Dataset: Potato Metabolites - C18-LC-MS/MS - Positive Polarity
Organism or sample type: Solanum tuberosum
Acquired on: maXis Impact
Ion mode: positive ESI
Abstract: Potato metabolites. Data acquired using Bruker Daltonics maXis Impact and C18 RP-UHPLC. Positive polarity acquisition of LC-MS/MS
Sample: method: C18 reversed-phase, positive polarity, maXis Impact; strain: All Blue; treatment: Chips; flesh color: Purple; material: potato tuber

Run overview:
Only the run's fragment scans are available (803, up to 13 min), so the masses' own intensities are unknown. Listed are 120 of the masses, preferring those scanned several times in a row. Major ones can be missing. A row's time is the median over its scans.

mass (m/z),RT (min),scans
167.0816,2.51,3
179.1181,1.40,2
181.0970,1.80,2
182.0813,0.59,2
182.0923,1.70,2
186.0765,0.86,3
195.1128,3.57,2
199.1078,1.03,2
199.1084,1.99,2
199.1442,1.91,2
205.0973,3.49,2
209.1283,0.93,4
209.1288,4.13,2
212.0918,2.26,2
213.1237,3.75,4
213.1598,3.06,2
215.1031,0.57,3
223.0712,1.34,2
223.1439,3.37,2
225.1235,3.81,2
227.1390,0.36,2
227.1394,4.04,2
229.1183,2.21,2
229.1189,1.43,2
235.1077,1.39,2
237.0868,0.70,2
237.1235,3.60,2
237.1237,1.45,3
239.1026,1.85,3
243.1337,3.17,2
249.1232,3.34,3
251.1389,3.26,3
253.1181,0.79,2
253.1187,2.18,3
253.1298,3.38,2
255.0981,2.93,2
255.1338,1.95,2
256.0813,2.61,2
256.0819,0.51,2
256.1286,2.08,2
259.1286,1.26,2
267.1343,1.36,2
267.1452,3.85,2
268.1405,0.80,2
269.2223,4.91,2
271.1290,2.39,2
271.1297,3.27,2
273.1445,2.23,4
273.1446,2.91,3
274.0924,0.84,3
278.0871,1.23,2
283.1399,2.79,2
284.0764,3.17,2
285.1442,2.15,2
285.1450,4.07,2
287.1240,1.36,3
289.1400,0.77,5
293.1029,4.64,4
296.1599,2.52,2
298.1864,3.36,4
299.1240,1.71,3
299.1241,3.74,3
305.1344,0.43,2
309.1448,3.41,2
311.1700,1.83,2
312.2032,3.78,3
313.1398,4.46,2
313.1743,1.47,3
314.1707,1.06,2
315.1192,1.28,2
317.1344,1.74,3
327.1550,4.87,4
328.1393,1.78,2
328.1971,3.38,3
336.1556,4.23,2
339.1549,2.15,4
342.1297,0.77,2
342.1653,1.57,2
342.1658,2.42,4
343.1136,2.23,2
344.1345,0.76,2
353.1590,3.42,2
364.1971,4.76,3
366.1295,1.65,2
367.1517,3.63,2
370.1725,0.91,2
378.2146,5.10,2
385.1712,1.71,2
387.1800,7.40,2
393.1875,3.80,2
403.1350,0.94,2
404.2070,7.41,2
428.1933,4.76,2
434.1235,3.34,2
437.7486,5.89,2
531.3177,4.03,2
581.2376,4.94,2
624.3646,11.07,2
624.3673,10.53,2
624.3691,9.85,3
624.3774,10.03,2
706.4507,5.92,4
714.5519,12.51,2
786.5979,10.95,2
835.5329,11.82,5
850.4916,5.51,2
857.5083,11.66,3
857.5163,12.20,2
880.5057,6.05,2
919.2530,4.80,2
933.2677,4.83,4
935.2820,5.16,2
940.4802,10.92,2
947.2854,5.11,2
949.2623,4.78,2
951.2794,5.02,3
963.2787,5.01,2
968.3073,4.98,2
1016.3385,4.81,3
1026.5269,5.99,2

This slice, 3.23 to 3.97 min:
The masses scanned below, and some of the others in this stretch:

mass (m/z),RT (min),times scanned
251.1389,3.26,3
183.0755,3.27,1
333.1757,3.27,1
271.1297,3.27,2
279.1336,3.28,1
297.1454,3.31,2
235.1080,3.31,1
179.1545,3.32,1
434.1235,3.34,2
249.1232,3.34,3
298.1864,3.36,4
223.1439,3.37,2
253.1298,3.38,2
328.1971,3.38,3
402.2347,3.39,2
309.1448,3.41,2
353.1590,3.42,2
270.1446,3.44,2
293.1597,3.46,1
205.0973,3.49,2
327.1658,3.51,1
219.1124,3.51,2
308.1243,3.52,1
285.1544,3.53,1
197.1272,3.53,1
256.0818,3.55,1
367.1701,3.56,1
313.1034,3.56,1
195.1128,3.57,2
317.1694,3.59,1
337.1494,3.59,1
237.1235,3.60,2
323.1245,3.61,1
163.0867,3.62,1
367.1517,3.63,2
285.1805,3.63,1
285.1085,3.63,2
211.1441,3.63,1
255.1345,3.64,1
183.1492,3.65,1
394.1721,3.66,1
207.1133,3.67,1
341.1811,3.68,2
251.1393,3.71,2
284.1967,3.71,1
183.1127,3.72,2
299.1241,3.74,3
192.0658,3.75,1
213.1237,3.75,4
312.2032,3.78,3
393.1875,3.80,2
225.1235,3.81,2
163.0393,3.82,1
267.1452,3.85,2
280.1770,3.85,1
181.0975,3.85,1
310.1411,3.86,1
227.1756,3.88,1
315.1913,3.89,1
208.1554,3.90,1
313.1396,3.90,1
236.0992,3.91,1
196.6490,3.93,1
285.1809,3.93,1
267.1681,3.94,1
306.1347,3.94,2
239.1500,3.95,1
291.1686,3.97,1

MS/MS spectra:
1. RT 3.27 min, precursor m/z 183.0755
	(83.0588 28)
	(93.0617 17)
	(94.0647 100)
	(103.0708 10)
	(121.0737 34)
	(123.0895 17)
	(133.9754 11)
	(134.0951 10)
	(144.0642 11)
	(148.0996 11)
Ion C8H11N2O3+, likely [M+H]+ of C8H10N2O3; structure open.

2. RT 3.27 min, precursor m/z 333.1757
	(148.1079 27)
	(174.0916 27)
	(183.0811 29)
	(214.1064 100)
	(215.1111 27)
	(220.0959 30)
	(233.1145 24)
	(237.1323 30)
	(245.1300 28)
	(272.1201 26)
No confident match or formula.

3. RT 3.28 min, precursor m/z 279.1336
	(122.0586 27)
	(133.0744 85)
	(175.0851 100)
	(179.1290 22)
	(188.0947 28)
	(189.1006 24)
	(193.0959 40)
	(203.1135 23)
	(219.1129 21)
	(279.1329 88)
Tentative composition C14H19N2O4+. This spectrum alone may not be enough to confirm it.
Annotated peaks: 188.0947: C11H12N2O+•; 189.1006: C11H13N2O+ loss of C3H6O3; 193.0959: C10H13N2O2+ loss of C4H6O2; 219.1129: C12H15N2O2+ loss of C2H4O2; 279.1329: precursor

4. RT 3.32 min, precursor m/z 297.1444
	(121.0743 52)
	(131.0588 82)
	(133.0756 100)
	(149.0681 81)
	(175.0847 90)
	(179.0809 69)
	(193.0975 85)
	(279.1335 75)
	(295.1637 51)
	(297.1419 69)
Ion C14H21N2O5+, likely [M+H]+ of C14H20N2O5; structure open.
Annotated peaks: 133.0756: C8H9N2+ loss of C6H12O5; 179.0809: C9H11N2O2+ loss of C5H10O3; 193.0975: C10H13N2O2+ loss of C4H8O3; 279.1335: C14H19N2O4+ loss of H2O; 297.1419: precursor

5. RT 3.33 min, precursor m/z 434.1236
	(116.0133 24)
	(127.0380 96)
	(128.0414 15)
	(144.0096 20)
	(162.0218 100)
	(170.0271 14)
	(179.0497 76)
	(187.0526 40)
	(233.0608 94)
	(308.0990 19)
Ion C16H24N3O9S+, likely [M+H]+ of C16H23N3O9S; structure open.
Annotated peaks: 127.0380: C6H7O3+; 162.0218: C5H8NO3S+; 170.0271: C7H8NO2S+; 187.0526: C7H11N2O2S+; 308.0990: C11H18NO9+ loss of C5H6N2S

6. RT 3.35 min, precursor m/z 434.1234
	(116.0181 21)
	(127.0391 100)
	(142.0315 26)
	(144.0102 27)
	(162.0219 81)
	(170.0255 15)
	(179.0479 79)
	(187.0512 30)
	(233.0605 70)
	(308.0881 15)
Ion C16H24N3O9S+, likely [M+H]+ of C16H23N3O9S; structure open. Likely class: Carboxylic acids and derivatives.
Annotated peaks: 127.0391: C6H7O3+; 142.0315: C6H8NOS+; 144.0102: C5H6NO2S+; 162.0219: C5H8NO3S+; 187.0512: C10H7N2O2+; 308.0881: C13H14N3O6+

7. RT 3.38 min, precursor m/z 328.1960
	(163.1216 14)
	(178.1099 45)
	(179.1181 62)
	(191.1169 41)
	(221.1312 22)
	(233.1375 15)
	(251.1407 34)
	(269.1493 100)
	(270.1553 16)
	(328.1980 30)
No confident match or formula.

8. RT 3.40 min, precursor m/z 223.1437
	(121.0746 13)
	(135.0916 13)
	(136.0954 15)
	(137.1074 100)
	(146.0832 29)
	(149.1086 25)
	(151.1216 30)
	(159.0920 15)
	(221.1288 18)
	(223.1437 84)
The ion is C12H19N2O2+.
Annotated peaks: 135.0916: C8H11N2+ loss of C4H8O2; 137.1074: C8H13N2+ loss of C4H6O2; 146.0832: C9H10N2+•; 151.1216: C9H15N2+ loss of C3H4O2; 159.0920: C10H11N2+; 223.1437: precursor

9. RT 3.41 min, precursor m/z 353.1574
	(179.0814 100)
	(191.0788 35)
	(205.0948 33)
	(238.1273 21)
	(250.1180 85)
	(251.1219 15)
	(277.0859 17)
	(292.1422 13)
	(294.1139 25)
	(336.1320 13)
Losses from the precursor: NH3 to 336.1320.

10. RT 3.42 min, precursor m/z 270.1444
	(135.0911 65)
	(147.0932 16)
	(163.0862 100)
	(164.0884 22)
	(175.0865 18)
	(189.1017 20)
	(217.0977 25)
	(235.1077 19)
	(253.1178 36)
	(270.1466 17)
Ion C12H20N3O4+, likely [M+H]+ of C12H19N3O4; structure open.
Annotated peaks: 135.0911: C8H11N2+ loss of C4H9NO4; 163.0862: C9H11N2O+ loss of C3H9NO3; 175.0865: C10H11N2O+; 189.1017: C11H13N2O+; 217.0977: C12H13N2O2+ loss of 2 H2O + NH3; 235.1077: C12H15N2O3+ loss of H2O + NH3; 253.1178: C12H17N2O4+ loss of NH3; 270.1466: precursor

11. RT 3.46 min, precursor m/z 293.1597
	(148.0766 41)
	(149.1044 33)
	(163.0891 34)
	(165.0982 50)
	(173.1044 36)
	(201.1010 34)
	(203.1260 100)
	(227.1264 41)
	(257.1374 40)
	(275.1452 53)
Losses from the precursor: 2 H2O to 257.1374.

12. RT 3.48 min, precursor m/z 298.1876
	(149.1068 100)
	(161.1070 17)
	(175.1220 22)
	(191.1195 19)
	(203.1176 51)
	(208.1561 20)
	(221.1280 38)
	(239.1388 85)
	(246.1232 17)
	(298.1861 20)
Tentative composition C13H24N5O3+.
Annotated peaks: 149.1068: C9H13N2+ loss of C4H11N3O3; 161.1070: C10H13N2+ loss of C3H11N3O3; 175.1220: C11H15N2+ loss of C2H9N3O3; 203.1176: C12H15N2O+; 208.1561: C10H18N5+ loss of C3H6O3; 221.1280: C12H17N2O2+ loss of CH7N3O; 239.1388: C12H19N2O3+ loss of CH5N3; 298.1861: precursor

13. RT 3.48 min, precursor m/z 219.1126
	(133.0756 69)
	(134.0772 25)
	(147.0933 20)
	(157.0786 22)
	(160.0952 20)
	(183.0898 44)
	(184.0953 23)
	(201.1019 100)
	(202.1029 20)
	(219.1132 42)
Ion C12H15N2O2+, likely [M+H]+ of C12H14N2O2; structure open.

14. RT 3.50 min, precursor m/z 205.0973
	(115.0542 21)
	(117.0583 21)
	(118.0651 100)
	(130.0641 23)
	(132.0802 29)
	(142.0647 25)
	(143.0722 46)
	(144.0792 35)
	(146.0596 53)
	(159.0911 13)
Level 2: Tryptophan | C11H12N2O2 | [M+H]+ | O=C(O)C(N)Cc1c[nH]c2ccccc12.
Annotated peaks: 115.0542: C9H7+ loss of C2H6N2O2; 117.0583: C8H7N+•; 118.0651: C8H8N+ loss of C3H5NO2; 130.0641: C9H8N+ indolylmethyl (quinolinium); 132.0802: C9H10N+ loss of C2H3NO2; 142.0647: C10H8N+ loss of CH5NO2; 143.0722: C10H9N+•; 146.0596: C9H8NO+ loss of C2H5NO; 159.0911: C10H11N2+ tryptophan immonium

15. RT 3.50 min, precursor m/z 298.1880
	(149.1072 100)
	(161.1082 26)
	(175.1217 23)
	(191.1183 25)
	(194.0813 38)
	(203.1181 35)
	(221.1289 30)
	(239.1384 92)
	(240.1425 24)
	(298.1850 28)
Tentative composition C13H24N5O3+.
Annotated peaks: 149.1072: C9H13N2+ loss of C4H11N3O3; 161.1082: C10H13N2+ loss of C3H11N3O3; 175.1217: C11H15N2+ loss of C2H9N3O3; 191.1183: C11H15N2O+ loss of C2H9N3O2; 194.0813: C10H12NO3+ loss of C3H12N4; 203.1181: C12H15N2O+; 221.1289: C12H17N2O2+ loss of CH7N3O; 239.1384: C12H19N2O3+ loss of CH5N3; 298.1850: precursor

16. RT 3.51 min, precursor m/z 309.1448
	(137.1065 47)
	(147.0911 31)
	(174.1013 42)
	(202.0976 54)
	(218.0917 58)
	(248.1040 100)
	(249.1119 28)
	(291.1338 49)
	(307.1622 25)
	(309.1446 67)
Ion C15H21N2O5+, likely [M+H]+ of C15H20N2O5; structure open. A better scan would help confirm this.
Annotated peaks: 137.1065: C8H13N2+ loss of C7H8O5; 147.0911: C9H11N2+ loss of C6H10O5; 202.0976: C13H14O2+•; 248.1040: C14H16O4+•; 249.1119: C14H17O4+ loss of CH4N2O; 291.1338: C15H19N2O4+ loss of H2O

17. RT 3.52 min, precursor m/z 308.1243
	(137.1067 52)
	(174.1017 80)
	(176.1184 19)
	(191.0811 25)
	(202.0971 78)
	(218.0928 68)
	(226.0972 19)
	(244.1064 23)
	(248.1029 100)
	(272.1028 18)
Ion C14H18N3O5+, likely [M+H]+ of C14H17N3O5; structure open.
Annotated peaks: 137.1067: C8H13N2+ loss of C6H5NO5; 174.1017: C10H12N3+ loss of C4H6O5; 176.1184: C10H14N3+ loss of C4H4O5; 191.0811: C10H11N2O2+ loss of C4H7NO3; 202.0971: C11H12N3O+ loss of C3H6O4; 218.0928: C11H12N3O2+ loss of C3H6O3; 226.0972: C13H12N3O+; 244.1064: C13H14N3O2+ loss of CH2O2 + H2O; 248.1029: C12H14N3O3+ loss of C2H4O2; 272.1028: C14H14N3O3+ loss of 2 H2O

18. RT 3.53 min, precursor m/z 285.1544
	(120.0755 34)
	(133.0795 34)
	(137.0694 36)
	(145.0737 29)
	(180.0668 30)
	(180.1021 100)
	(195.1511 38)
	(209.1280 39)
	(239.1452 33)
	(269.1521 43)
Unassigned.

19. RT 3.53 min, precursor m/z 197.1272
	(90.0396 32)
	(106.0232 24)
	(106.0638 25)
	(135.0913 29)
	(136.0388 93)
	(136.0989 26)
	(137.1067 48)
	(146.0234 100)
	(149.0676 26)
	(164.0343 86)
Losses from the precursor: C2H4O2 to 137.1067, C3H9NO2 to 106.0638. Fragments with one fitting formula: 137.1067 C8H13N2+, 135.0913 C8H11N2+.

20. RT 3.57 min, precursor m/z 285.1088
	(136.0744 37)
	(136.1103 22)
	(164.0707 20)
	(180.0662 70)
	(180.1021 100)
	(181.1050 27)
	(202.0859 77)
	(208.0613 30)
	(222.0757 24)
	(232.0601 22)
Tentative composition C12H17N2O6+. A better scan would help confirm this.
Annotated peaks: 136.0744: C8H10NO+ loss of C4H7NO5; 164.0707: C9H10NO2+ loss of C3H7NO4; 180.0662: C9H10NO3+ loss of C3H7NO3; 180.1021: C10H14NO2+ loss of C2H3NO4; 208.0613: C10H10NO4+ loss of C2H7NO2; 222.0757: C11H12NO4+ loss of CH5NO2; 232.0601: C12H10NO4+ loss of 2 H2O + NH3

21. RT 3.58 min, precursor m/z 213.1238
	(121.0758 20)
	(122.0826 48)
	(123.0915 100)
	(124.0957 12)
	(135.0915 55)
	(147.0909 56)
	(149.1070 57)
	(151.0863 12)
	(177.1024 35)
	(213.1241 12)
Ion C10H17N2O3+, likely [M+H]+ of C10H16N2O3; structure open. Likely class: Diazines.
Possible structures for C10H16N2O3 [M+H]+ (probability): 4-(5,6-dimethylpyrazin-2-yl)butane-1,2,3-triol, Cc1ncc(CC(O)C(O)CO)nc1C (13%); Cc1cnc(C)c(CC(O)C(O)CO)n1 (in silico) (6%); Cc1cnc(CC(O)C(O)CO)c(C)n1 (in silico) (3%); other (78%)
Annotated peaks: 121.0758: C7H9N2+ loss of C3H8O3; 122.0826: C7H10N2+•; 123.0915: C7H11N2+ loss of C3H6O3; 135.0915: C8H11N2+ loss of C2H6O3; 147.0909: C9H11N2+; 149.1070: C9H13N2+ loss of CH2O2 + H2O; 151.0863: C8H11N2O+ loss of C2H6O2; 177.1024: C10H13N2O+ loss of 2 H2O; 213.1241: precursor

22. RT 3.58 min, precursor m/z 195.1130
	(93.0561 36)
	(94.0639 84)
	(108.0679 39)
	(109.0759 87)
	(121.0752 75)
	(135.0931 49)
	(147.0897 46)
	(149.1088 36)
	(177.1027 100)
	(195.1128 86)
Ion C10H15N2O2+, likely [M+H]+ of C10H14N2O2; structure open.

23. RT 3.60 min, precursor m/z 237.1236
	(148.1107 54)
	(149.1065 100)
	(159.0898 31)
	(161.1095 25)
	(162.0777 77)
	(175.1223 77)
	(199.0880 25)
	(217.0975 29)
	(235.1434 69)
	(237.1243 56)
Tentative composition C12H17N2O3+.
Possible structures (probability): Cn1ncc(C=CC(=O)O)c1C=CC(C)(C)O as [M+H]+ (9%); pyrraline, NC(CCCCn1c(C=O)ccc1CO)C(=O)O as [M+H-H2O]+ (8%); other (83%)
Annotated peaks: 148.1107: C10H14N+ loss of C2H3NO3; 149.1065: C9H13N2+ loss of C3H4O3; 162.0777: C9H10N2O+•; 175.1223: C11H15N2+ loss of CH2O3; 237.1243: precursor

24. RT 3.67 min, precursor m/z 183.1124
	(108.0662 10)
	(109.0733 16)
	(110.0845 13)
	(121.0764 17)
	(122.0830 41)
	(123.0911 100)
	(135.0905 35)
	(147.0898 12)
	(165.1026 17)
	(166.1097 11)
Ion C9H15N2O2+, likely [M+H]+ of C9H14N2O2; structure open.
Possible structures for C9H14N2O2 [M+H]+ (probability): Cc1cnc(C)c(CC(O)CO)n1 (in silico) (6%); Cc1cnc(CC(O)CO)c(C)n1 (in silico) (4%); 3-(5,6-dimethylpyrazin-2-yl)propane-1,2-diol, Cc1ncc(CC(O)CO)nc1C (in silico) (4%); other (86%)
Annotated peaks: 121.0764: C7H9N2+ loss of C2H6O2; 122.0830: C7H10N2+•; 123.0911: C7H11N2+ loss of C2H4O2; 135.0905: C8H11N2+ loss of CH4O2; 165.1026: C9H13N2O+ loss of H2O; 166.1097: C9H14N2O+•

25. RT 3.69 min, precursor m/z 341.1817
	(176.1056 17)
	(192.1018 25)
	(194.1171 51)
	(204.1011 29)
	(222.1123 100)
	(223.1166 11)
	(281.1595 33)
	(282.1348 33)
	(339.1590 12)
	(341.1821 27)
Ranked ion formulas (unconfirmed): C15H25N4O5+ 0.12. Losses from the precursor: C2H4O2 to 281.1595.

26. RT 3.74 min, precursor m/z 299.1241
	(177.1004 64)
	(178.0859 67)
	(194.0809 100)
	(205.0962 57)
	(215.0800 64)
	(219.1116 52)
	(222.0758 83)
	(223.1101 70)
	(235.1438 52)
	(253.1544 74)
Tentative composition C13H19N2O6+. A better scan would help confirm this.
Annotated peaks: 178.0859: C10H12NO2+ loss of C3H7NO4; 194.0809: C10H12NO3+ loss of C3H7NO3; 205.0962: C11H13N2O2+ loss of C2H6O4; 215.0800: C12H11N2O2+; 219.1116: C12H15N2O2+ loss of CH4O4; 222.0758: C11H12NO4+ loss of C2H7NO2

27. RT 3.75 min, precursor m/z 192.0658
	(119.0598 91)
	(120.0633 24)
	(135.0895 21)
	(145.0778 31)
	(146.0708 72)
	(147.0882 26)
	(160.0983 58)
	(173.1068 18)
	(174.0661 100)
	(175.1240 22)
No annotation.

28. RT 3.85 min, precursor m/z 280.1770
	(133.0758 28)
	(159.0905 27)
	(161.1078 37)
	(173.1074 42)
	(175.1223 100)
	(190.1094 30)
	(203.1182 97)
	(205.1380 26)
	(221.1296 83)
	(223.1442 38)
Fragments with one fitting formula: 133.0758 C8H9N2+.

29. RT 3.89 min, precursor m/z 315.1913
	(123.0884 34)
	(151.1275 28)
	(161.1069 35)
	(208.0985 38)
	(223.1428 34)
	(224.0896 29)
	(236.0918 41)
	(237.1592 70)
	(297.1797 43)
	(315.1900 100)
Tentative composition C15H27N2O5+. A better scan would help confirm this.

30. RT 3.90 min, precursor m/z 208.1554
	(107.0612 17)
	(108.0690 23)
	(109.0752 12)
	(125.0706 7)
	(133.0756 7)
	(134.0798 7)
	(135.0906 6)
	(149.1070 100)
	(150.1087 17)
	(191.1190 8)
Ion C10H18N5+, likely [M+H]+ of C10H17N5; structure open.
Annotated peaks: 107.0612: C6H7N2+ loss of C4H11N3; 108.0690: C6H8N2+•; 109.0752: C6H9N2+ loss of C4H9N3; 133.0756: C8H9N2+ loss of C2H9N3; 135.0906: C8H11N2+ loss of C2H7N3; 149.1070: C9H13N2+ loss of CH5N3

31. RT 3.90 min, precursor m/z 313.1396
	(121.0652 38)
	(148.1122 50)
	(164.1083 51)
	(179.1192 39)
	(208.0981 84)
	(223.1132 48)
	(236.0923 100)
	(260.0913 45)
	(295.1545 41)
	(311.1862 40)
Fragments with one fitting formula: 148.1122 C10H14N+.

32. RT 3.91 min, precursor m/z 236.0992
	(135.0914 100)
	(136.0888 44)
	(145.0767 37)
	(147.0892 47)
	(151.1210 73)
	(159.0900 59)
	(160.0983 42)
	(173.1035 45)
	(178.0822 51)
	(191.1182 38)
Fragments with one fitting formula: 135.0914 C8H11N2+.

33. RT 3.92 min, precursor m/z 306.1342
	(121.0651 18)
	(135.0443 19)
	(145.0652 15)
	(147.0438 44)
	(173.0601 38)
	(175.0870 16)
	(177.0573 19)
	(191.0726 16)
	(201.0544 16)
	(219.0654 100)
Ion C16H20NO5+, likely [M+H]+ of C16H19NO5; structure open.
Annotated peaks: 121.0651: C8H9O+ loss of C8H11NO4; 135.0443: C8H7O2+ loss of C8H13NO3; 145.0652: C10H9O+ loss of C6H11NO4; 147.0438: C9H7O2+ loss of C7H13NO3; 173.0601: C11H9O2+ loss of C5H11NO3; 177.0573: C13H7N+•; 191.0726: C14H9N+•; 201.0544: C12H9O3+ loss of C4H11NO2; 219.0654: C12H11O4+ loss of C4H9NO

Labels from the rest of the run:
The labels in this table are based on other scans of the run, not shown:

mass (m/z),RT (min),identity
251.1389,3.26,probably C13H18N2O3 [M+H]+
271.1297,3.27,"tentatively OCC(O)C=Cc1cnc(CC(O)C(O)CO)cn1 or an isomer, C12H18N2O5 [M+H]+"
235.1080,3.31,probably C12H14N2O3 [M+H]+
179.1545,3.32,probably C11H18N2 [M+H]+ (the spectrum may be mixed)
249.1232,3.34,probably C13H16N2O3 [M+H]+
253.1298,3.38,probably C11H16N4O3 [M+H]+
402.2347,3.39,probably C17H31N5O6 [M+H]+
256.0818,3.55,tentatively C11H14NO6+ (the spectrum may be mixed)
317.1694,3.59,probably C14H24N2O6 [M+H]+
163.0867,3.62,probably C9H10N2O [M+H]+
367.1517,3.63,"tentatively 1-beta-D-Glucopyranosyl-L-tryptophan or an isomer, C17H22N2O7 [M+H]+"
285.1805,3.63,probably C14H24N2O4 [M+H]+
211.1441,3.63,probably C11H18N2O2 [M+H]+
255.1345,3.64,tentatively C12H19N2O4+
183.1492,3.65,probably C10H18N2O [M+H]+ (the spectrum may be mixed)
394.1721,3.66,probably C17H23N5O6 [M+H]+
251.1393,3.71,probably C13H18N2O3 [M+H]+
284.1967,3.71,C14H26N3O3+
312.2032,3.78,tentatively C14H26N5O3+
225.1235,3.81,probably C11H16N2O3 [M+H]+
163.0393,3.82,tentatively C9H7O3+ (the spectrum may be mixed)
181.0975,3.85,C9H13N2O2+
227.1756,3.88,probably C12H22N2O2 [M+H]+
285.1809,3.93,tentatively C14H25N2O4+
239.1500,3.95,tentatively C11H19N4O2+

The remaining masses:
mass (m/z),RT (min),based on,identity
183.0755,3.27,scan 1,probably C8H10N2O3 [M+H]+
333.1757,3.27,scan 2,no label
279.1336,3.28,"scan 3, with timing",probably [M+H-H2O]+ of the molecule that gives 297.1454 (C14H20N2O5)
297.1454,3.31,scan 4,probably C14H20N2O5 [M+H]+
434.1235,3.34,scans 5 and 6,probably C16H23N3O9S [M+H]+
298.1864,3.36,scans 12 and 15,tentatively C13H24N5O3+
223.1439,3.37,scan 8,C12H19N2O2+
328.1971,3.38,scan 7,no label
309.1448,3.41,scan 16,probably C15H20N2O5 [M+H]+
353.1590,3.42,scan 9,no label
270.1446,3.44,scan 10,probably C12H19N3O4 [M+H]+
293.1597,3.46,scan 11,no label
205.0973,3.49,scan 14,"putatively Tryptophan, C11H12N2O2 [M+H]+"
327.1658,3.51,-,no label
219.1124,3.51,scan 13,probably C12H14N2O2 [M+H]+
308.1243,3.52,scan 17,probably C14H17N3O5 [M+H]+
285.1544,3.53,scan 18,no label
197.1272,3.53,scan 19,no label
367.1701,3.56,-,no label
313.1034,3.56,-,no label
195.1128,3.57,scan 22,probably C10H14N2O2 [M+H]+
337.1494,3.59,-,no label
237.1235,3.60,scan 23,tentatively C12H17N2O3+
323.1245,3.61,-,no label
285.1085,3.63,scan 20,tentatively C12H17N2O6+
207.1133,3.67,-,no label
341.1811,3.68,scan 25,no label
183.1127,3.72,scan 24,probably C9H14N2O2 [M+H]+
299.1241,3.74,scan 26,tentatively C13H19N2O6+
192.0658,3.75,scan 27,no label
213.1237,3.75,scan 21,probably C10H16N2O3 [M+H]+
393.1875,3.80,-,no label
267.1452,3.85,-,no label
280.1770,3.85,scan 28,no label
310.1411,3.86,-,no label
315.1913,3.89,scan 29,tentatively C15H27N2O5+
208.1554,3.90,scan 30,probably C10H17N5 [M+H]+
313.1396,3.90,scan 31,no label
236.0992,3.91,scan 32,no label
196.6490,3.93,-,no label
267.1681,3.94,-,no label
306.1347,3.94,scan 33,probably C16H19NO5 [M+H]+
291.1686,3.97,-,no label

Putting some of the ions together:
- At 3.31 min, 2 masses probably come from one molecule, C14H20N2O5: 297.1454 [M+H]+ and 279.1336 [M+H-H2O]+.